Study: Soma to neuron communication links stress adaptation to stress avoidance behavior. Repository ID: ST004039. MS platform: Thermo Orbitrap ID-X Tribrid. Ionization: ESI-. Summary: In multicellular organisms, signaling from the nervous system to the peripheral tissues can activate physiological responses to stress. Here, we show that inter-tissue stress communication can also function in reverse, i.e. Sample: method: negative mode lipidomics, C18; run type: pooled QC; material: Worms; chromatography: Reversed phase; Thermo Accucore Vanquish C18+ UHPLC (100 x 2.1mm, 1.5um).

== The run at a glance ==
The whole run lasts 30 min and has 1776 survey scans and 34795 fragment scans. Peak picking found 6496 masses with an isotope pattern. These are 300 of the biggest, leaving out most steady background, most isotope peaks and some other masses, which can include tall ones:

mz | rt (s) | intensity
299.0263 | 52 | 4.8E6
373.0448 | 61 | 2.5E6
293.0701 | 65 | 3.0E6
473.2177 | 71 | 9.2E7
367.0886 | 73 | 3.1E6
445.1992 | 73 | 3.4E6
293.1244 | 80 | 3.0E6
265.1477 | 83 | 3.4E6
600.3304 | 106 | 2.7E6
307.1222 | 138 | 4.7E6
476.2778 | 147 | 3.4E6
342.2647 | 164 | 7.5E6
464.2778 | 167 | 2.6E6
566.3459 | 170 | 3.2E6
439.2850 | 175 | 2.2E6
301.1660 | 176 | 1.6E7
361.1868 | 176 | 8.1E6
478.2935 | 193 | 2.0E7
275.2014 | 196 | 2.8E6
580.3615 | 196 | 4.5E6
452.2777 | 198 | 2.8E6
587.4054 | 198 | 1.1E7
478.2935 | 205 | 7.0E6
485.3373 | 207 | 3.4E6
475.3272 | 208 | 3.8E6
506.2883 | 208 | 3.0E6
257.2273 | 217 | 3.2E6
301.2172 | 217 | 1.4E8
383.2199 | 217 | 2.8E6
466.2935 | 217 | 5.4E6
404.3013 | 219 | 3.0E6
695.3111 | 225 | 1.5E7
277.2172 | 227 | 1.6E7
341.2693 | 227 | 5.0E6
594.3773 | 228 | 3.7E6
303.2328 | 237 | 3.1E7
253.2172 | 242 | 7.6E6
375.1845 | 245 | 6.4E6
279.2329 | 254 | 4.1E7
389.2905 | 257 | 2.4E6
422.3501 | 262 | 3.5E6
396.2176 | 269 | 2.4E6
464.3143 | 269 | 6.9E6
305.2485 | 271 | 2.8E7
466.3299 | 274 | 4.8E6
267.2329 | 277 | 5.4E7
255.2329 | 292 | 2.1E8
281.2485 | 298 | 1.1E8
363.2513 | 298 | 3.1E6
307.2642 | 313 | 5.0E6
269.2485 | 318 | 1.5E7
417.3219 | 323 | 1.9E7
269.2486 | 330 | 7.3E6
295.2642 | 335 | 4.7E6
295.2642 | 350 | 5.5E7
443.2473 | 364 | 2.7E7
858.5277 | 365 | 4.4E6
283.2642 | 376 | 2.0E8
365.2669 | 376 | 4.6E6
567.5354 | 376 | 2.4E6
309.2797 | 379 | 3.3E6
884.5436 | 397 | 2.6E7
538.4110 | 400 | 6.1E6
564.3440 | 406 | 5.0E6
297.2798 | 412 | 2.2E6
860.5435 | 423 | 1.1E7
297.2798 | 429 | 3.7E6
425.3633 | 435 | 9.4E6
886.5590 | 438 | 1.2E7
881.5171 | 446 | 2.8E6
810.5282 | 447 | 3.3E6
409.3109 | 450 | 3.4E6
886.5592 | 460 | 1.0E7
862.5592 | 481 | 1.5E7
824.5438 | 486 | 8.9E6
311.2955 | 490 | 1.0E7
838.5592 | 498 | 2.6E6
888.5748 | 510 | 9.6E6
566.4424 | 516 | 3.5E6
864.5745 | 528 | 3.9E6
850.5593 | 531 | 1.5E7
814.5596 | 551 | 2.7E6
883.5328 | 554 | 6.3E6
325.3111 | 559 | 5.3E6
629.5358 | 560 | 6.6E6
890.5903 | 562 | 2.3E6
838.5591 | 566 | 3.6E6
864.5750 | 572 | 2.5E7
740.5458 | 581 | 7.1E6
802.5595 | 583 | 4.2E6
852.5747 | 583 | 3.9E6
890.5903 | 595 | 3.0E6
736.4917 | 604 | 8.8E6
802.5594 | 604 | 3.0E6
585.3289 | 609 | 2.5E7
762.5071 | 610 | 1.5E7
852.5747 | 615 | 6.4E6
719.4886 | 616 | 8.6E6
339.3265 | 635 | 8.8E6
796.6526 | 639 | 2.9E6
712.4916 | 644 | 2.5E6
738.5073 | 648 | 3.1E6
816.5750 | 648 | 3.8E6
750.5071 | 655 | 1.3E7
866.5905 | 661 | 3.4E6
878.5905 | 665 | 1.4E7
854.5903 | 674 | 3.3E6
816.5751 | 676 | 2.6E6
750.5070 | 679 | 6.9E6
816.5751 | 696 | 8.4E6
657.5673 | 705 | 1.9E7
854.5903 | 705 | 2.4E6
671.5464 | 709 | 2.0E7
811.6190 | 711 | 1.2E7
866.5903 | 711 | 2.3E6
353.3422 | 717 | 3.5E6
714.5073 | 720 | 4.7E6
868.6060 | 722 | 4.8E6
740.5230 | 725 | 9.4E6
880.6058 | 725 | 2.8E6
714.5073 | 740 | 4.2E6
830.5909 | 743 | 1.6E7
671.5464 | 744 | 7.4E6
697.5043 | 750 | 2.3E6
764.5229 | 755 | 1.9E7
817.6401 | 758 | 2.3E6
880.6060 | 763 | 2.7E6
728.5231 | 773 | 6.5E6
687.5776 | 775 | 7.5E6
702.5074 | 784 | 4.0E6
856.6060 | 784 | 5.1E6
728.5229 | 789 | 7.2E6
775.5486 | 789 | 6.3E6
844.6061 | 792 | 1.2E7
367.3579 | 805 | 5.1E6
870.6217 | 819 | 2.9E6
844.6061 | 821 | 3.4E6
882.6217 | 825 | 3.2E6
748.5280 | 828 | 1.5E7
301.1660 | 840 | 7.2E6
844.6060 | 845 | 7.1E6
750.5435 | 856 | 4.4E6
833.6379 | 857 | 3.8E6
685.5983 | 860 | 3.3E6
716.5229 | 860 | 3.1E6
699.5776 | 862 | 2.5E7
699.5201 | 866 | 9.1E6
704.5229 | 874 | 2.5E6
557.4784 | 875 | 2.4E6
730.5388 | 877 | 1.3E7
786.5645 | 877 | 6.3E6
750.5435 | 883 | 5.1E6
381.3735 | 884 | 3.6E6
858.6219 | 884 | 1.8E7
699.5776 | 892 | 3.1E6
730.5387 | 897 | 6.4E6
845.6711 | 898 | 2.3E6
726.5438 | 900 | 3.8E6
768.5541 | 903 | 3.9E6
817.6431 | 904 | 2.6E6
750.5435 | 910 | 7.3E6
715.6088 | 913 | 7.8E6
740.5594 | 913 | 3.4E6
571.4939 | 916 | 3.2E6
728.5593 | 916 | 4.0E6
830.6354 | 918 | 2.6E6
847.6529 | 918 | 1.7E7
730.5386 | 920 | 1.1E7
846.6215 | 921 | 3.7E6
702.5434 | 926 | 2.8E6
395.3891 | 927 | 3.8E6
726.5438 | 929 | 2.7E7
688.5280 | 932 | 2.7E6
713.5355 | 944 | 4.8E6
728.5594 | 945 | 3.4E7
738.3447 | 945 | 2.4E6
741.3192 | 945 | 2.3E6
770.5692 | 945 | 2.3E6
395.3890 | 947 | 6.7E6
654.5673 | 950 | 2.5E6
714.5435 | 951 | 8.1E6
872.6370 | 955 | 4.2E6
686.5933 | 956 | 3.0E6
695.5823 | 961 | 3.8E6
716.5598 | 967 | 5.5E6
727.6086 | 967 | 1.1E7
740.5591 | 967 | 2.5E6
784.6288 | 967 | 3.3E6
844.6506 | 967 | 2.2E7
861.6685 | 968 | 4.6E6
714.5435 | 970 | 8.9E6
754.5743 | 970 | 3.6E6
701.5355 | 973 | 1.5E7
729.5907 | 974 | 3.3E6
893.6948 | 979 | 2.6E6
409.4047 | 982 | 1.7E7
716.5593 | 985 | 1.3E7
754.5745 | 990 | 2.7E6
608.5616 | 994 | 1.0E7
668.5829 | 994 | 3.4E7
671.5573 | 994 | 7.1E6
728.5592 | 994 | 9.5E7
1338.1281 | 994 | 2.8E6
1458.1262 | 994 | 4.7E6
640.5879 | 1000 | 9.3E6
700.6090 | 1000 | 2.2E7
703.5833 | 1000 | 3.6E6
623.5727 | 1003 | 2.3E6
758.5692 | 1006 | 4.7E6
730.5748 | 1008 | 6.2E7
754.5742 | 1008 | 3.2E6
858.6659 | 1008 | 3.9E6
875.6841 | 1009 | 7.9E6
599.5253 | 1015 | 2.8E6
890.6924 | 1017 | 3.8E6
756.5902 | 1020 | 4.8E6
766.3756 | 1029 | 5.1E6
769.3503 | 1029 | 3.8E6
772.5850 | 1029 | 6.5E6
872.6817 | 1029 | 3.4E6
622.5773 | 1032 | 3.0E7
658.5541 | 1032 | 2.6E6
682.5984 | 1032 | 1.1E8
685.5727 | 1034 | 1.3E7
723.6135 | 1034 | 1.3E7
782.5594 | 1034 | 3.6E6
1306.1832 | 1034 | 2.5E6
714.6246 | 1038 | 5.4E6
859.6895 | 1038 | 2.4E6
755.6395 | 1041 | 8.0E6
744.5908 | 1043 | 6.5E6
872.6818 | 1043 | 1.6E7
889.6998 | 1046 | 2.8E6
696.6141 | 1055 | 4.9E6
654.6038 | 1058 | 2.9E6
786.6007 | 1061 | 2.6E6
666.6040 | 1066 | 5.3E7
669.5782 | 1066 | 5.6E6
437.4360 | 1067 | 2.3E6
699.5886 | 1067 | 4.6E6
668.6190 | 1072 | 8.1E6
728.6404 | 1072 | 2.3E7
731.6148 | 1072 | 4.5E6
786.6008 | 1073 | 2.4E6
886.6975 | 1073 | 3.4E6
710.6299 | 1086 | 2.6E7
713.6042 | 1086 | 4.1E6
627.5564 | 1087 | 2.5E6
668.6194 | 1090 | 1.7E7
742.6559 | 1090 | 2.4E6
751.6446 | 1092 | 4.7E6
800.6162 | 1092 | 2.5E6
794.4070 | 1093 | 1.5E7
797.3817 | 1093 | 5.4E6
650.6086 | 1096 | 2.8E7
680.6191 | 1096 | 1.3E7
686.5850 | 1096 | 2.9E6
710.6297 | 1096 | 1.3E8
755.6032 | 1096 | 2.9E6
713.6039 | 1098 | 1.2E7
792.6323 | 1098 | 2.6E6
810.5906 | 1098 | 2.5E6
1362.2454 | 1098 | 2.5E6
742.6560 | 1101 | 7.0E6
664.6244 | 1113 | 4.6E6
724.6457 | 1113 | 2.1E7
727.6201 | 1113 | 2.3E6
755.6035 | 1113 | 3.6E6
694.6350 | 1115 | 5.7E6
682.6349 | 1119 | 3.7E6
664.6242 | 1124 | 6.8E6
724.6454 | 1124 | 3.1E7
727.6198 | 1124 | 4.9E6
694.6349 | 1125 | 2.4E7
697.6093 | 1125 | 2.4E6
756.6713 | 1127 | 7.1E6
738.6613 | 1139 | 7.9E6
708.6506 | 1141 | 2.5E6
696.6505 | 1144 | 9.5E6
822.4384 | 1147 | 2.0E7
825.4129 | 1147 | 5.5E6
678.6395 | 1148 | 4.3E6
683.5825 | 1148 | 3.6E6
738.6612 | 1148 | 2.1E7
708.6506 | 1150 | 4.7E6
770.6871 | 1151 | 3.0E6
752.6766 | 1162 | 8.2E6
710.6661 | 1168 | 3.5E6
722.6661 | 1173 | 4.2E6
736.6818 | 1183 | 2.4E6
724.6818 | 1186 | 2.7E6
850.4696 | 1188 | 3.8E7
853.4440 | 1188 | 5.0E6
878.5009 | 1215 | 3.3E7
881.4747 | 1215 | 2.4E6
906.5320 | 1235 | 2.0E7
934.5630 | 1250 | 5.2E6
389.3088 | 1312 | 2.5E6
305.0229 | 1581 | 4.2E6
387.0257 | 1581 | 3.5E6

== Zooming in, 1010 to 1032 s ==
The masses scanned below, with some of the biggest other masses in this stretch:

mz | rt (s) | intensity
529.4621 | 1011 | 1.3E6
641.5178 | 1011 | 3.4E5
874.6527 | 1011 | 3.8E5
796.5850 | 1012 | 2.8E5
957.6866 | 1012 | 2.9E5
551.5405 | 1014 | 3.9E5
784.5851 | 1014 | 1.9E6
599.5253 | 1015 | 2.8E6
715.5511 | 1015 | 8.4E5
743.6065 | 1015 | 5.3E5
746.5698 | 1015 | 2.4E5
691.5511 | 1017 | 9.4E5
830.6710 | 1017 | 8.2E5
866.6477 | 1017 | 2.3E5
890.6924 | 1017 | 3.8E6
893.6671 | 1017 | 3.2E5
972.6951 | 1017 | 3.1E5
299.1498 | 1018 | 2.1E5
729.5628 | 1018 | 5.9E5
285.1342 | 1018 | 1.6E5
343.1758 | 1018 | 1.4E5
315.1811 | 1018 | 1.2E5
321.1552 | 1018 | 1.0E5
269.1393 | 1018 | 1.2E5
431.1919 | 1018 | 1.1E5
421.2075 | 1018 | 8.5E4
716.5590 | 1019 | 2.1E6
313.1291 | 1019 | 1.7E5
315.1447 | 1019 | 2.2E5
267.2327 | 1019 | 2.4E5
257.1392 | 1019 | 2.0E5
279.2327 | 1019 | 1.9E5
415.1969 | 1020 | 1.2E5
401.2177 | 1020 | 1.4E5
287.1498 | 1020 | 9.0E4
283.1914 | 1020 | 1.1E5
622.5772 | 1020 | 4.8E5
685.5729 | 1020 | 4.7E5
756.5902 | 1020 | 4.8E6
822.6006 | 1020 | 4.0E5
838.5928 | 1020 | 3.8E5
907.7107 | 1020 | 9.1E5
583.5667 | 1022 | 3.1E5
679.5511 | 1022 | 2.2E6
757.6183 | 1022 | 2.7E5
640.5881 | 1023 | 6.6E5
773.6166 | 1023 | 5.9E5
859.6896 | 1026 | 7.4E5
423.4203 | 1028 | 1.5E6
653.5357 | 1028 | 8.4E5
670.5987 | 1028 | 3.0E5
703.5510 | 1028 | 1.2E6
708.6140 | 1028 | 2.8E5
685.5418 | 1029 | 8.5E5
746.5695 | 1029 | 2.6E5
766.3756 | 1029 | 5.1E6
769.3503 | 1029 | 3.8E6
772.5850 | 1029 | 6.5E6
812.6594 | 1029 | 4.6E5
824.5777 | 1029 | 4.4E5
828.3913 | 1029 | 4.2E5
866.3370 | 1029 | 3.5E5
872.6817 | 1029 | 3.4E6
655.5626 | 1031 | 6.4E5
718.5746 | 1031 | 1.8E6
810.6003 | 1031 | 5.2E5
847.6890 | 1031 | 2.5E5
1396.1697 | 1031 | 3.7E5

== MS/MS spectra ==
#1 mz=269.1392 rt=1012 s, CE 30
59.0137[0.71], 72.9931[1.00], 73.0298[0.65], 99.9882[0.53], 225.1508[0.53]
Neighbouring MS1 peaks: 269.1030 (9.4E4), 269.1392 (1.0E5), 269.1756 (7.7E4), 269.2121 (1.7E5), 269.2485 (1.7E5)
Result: Ion formula C14H21O5-; adduct and structure open.
Assigned peaks: 73.0298 C3H5O2-; 72.9931 C2HO3-; 59.0137 C2H3O2-

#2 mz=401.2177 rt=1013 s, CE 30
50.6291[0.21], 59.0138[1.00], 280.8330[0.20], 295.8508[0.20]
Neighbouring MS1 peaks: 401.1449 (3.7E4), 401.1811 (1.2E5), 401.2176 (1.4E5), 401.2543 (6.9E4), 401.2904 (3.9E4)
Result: Ion formula C20H33O8-; adduct and structure open. The spectrum may be mixed.
Assigned peaks: 59.0138 C2H3O2-

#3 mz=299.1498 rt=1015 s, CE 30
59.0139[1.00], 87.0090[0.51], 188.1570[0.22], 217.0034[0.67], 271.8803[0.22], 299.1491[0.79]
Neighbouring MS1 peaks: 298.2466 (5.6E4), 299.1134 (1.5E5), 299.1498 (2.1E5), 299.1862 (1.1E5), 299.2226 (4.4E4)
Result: Best ion formula, uncertain: C15H23O6-. The spectrum may be mixed.
Assigned peaks: 299.1491 C15H23O6- (precursor); 87.0090 C3H3O3-; 59.0139 C2H3O2-

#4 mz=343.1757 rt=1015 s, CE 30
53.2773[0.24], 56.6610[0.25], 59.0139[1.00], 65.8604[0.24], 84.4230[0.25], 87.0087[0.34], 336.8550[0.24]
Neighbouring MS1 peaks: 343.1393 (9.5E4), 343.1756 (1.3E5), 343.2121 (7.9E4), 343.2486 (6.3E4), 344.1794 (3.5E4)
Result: Ion formula C17H27O7-; adduct and structure open. The spectrum may be mixed.
Assigned peaks: 87.0087 C3H3O3-; 59.0139 C2H3O2-

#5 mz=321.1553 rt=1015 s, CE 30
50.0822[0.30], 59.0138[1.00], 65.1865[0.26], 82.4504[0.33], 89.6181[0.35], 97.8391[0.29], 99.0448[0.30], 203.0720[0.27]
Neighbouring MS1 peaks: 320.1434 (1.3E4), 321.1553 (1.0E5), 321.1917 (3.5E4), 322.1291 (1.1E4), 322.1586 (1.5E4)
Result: Ion formula C14H25O8-; adduct and structure open.
Assigned peaks: 203.0720 C12H11O3-; 99.0448 C5H7O2-; 59.0138 C2H3O2-

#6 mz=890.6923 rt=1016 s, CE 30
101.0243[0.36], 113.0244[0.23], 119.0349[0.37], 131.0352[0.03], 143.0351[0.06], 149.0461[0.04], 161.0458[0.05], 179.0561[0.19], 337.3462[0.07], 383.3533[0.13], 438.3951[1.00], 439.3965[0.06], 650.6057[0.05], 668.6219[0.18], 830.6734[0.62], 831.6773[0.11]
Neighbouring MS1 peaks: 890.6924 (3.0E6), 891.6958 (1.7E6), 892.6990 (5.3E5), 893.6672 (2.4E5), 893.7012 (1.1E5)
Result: C49H96NO12-; most likely C47H93NO10 as [M+CH3COO]-. No structure assigned.
Assigned peaks: 830.6734 C47H92NO10- loss of C2H4O2; 438.3951 C27H52NO3-; 383.3533 C24H47O3-; 179.0561 C6H11O6-; 161.0458 C6H9O5-; 149.0461 C5H9O5-; 143.0351 C6H7O4-; 119.0349 C4H7O4-; 113.0244 C5H5O3-; 101.0243 C4H5O3-

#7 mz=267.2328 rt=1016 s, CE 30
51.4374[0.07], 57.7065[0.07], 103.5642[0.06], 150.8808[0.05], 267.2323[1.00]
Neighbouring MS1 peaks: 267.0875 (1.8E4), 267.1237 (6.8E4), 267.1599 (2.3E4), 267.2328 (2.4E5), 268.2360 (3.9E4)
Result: Ion formula C17H31O2-; adduct and structure open. A better scan would help confirm this.

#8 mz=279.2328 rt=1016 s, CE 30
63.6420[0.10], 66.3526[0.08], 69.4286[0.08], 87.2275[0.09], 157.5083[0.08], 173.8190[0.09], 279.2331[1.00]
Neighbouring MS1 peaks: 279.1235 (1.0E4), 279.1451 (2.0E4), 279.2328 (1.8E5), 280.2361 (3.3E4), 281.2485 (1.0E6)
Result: Best ion formula, uncertain: C18H31O2-. A better scan would help confirm this.

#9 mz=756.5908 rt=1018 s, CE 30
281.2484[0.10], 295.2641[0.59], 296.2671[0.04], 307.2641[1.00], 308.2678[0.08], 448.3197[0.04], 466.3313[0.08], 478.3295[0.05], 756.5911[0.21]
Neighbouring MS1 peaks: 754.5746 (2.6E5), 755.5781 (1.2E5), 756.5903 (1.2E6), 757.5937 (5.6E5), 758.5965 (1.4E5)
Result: Ion formula C43H83NO7P-; adduct and structure open. Class: Glycerophospholipids.
Assigned peaks: 756.5911 C43H83NO7P- (precursor); 478.3295 C24H49NO6P-; 466.3313 C23H49NO6P-; 307.2641 C20H35O2-; 295.2641 C19H35O2-; 281.2484 C18H33O2-

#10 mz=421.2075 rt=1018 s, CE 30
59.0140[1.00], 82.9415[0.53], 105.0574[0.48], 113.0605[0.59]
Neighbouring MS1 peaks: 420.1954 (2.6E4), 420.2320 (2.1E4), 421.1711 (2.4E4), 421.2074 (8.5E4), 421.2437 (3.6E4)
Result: Ion formula C19H33O10-; adduct and structure open.
Assigned peaks: 113.0605 C6H9O2-; 59.0140 C2H3O2-

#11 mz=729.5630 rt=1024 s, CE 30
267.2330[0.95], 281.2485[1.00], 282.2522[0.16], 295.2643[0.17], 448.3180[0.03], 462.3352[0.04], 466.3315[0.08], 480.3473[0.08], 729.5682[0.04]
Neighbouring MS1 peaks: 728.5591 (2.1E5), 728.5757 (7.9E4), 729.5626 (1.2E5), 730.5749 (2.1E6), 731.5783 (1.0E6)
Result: Probably PE O-36:2, C41H80NO7P, as [M-H]-. The selected precursor is its M+1 isotope peak.

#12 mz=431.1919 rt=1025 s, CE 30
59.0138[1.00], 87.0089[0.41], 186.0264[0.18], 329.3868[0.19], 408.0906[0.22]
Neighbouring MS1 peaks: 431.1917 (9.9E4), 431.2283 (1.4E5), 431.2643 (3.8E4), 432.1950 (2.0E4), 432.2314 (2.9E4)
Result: Best ion formula, uncertain: C20H31O10-. The spectrum may be mixed.
Assigned peaks: 87.0089 C3H3O3-; 59.0138 C2H3O2-

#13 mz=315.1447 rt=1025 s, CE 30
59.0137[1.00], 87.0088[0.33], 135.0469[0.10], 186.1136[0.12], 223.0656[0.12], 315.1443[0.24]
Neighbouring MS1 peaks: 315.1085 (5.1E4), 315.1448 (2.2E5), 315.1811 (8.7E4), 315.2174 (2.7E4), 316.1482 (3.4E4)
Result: Best ion formula, uncertain: C15H23O7-.
Assigned peaks: 315.1443 C15H23O7- (precursor); 87.0088 C3H3O3-; 59.0137 C2H3O2-

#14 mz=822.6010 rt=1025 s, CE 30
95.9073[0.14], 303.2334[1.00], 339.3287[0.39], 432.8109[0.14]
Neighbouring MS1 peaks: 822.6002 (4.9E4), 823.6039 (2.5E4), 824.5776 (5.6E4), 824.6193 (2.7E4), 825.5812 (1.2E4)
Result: C47H85NO8P-; most likely C47H86NO8P as [M-H]-. No structure assigned. Class: Glycerophospholipids. A better scan would help confirm this.
Assigned peaks: 303.2334 C20H31O2-

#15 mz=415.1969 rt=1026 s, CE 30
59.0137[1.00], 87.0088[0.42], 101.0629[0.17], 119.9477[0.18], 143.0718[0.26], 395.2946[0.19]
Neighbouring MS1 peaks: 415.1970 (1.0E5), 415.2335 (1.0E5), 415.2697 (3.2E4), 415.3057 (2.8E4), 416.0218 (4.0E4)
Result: Best ion formula, uncertain: C20H31O9-. The spectrum may be mixed.
Assigned peaks: 143.0718 C7H11O3-; 87.0088 C3H3O3-; 59.0137 C2H3O2-

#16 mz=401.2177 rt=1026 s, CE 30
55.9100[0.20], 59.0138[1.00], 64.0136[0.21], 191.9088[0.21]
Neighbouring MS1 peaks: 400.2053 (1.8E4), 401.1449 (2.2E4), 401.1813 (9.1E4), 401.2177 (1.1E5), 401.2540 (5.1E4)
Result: Best ion formula, uncertain: C20H33O8-. The spectrum may be mixed.
Assigned peaks: 59.0138 C2H3O2-

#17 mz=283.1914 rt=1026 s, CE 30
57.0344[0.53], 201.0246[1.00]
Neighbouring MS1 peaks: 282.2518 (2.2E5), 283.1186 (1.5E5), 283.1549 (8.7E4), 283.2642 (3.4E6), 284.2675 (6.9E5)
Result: Ion formula C16H27O4-; adduct and structure open. A better scan would help confirm this. The spectrum may be mixed.

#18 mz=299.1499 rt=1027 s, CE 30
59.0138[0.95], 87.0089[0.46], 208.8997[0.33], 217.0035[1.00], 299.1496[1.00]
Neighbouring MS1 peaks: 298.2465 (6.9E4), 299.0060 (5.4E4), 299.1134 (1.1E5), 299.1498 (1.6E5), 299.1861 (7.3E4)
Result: Best ion formula, uncertain: C15H23O6-. A better scan would help confirm this. The spectrum may be mixed.
Assigned peaks: 299.1496 C15H23O6- (precursor); 87.0089 C3H3O3-; 59.0138 C2H3O2-

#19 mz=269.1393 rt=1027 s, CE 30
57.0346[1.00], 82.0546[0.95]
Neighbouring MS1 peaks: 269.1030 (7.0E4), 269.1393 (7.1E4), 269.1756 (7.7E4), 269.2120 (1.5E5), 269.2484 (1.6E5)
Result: Best ion formula, uncertain: C14H21O5-. A better scan would help confirm this. The spectrum may be mixed.
Assigned peaks: 57.0346 C3H5O-

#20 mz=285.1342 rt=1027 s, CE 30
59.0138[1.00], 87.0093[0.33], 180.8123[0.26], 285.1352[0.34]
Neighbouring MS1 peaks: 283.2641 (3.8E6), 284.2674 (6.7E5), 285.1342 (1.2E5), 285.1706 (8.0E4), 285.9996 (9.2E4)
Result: Best ion formula, uncertain: C14H21O6-. The spectrum may be mixed.
Assigned peaks: 285.1352 C14H21O6- (precursor); 87.0093 C3H3O3-; 59.0138 C2H3O2-

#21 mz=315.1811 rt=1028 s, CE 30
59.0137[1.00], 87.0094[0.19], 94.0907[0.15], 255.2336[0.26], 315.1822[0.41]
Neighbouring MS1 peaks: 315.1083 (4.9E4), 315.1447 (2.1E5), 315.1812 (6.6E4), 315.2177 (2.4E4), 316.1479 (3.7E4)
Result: Best ion formula, uncertain: C16H27O6-. The spectrum may be mixed.
Assigned peaks: 315.1822 C16H27O6- (precursor); 87.0094 C3H3O3-; 59.0137 C2H3O2-

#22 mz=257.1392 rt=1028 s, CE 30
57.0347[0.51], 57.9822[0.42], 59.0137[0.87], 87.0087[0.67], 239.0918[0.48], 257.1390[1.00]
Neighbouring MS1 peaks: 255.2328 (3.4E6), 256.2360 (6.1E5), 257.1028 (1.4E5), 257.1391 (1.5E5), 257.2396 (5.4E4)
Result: Best ion formula, uncertain: C13H21O5-. The spectrum may be mixed.
Assigned peaks: 257.1390 C13H21O5- (precursor); 87.0087 C3H3O3-; 59.0137 C2H3O2-; 57.0347 C3H5O-

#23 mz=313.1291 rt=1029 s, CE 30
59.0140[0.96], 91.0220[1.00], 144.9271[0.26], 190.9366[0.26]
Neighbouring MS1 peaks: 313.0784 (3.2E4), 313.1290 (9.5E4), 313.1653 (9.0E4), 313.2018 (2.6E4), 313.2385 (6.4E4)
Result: Best ion formula, uncertain: C15H21O7-. Another ion of the same compound would help confirm this. The spectrum may be mixed.

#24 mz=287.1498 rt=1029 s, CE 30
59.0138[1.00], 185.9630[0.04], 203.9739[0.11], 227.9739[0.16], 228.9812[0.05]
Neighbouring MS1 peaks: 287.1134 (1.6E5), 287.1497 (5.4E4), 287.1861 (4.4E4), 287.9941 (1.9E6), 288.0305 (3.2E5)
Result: Best ion formula, uncertain: C14H23O6-. The spectrum may be mixed.
Assigned peaks: 59.0138 C2H3O2-

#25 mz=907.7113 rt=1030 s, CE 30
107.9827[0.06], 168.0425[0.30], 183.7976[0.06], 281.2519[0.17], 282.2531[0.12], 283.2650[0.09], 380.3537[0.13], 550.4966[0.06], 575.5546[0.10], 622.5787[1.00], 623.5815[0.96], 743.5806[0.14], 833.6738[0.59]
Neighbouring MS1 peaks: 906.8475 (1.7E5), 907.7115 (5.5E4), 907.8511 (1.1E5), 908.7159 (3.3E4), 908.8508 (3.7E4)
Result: Best ion formula, uncertain: C49H100N2O10P-. Another ion of the same compound would help confirm this. The spectrum may be mixed.
Assigned peaks: 833.6738 C46H94N2O8P- loss of C3H6O2; 622.5787 C39H76NO4-; 575.5546 C35H76O3P-; 550.4966 C31H69NO4P-; 380.3537 C24H46NO2-; 283.2650 C18H35O2-; 168.0425 C4H11NO4P-

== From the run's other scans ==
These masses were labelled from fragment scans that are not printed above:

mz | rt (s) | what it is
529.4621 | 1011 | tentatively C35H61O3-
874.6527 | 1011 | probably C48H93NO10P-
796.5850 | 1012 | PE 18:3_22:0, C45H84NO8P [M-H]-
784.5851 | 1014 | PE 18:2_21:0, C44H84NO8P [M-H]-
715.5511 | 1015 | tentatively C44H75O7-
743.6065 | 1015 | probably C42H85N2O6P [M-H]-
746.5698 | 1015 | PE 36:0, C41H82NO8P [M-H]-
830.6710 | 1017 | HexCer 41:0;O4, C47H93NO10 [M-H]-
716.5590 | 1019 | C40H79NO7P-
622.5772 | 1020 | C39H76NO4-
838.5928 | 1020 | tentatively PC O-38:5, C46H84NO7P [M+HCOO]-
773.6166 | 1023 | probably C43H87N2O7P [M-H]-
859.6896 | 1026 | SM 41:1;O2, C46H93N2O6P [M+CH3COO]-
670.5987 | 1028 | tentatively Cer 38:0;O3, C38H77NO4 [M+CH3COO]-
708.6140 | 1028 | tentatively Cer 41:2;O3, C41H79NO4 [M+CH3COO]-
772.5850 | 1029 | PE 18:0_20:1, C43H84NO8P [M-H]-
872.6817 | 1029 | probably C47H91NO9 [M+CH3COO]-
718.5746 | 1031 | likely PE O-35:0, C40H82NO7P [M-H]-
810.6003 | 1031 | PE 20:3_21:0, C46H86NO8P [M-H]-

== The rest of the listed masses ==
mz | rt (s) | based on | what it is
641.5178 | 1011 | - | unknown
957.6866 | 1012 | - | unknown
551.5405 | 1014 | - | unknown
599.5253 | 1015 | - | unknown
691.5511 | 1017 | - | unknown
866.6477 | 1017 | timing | probably [M+Cl]- of the molecule that gives 830.6710 (HexCer 41:0;O4)
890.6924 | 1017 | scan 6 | probably C47H93NO10 [M+CH3COO]-
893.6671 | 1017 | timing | probably [M+NO3]- of the molecule that gives 830.6710 (HexCer 41:0;O4)
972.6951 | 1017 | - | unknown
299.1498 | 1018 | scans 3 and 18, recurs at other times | tentatively C15H23O6- (the spectrum may be mixed) (perhaps background, or a peak's tail)
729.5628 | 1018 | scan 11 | perhaps an isotope peak of C41H79NO7P-
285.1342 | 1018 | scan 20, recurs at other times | tentatively C14H21O6- (the spectrum may be mixed) (perhaps background, or a peak's tail)
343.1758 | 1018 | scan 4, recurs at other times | C17H27O7- (the spectrum may be mixed) (perhaps background, or a peak's tail)
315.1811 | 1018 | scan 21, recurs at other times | tentatively C16H27O6- (the spectrum may be mixed) (perhaps background, or a peak's tail)
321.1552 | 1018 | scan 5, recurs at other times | C14H25O8- (perhaps background, or a peak's tail)
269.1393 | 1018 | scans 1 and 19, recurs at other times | C14H21O5- (perhaps background, or a peak's tail)
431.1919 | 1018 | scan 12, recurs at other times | tentatively C20H31O10- (the spectrum may be mixed) (perhaps background, or a peak's tail)
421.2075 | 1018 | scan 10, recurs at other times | C19H33O10- (perhaps background, or a peak's tail)
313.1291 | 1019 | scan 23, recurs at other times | tentatively C15H21O7- (the spectrum may be mixed) (perhaps background, or a peak's tail)
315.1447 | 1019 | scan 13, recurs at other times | tentatively C15H23O7- (perhaps background, or a peak's tail)
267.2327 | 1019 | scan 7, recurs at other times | probably C17H31O2- (perhaps background, or a peak's tail)
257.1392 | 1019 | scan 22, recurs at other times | tentatively C13H21O5- (the spectrum may be mixed) (perhaps background, or a peak's tail)
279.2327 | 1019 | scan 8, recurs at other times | tentatively C18H31O2- (perhaps background, or a peak's tail)
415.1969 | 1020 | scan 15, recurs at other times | tentatively C20H31O9- (the spectrum may be mixed) (perhaps background, or a peak's tail)
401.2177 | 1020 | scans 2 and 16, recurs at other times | C20H33O8- (the spectrum may be mixed) (perhaps background, or a peak's tail)
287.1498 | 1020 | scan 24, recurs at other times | tentatively C14H23O6- (the spectrum may be mixed) (perhaps background, or a peak's tail)
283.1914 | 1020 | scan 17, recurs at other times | probably C16H27O4- (the spectrum may be mixed) (perhaps background, or a peak's tail)
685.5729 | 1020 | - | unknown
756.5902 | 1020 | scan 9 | C43H83NO7P-
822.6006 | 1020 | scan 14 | probably C47H86NO8P [M-H]-
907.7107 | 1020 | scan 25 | tentatively C49H100N2O10P- (the spectrum may be mixed)
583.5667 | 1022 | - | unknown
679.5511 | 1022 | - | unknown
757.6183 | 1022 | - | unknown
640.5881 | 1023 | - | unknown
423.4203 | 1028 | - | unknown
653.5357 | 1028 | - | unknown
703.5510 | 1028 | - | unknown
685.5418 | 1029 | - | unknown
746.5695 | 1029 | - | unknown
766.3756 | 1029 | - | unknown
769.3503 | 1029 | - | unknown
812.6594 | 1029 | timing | probably [M-H]- of the molecule that gives 872.6817 (C47H91NO9)
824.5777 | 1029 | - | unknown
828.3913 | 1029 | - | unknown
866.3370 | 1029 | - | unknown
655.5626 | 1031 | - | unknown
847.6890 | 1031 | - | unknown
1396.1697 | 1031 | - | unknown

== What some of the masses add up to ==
- At 1017 s, 3 masses probably come from one molecule, HexCer 41:0;O4 (C47H93NO10): 830.6710 [M-H]-, 866.6477 [M+Cl]- and 893.6671 [M+NO3]-.
- At 1029 s, 2 masses probably come from one molecule, C47H91NO9: 872.6817 [M+CH3COO]- and 812.6594 [M-H]-.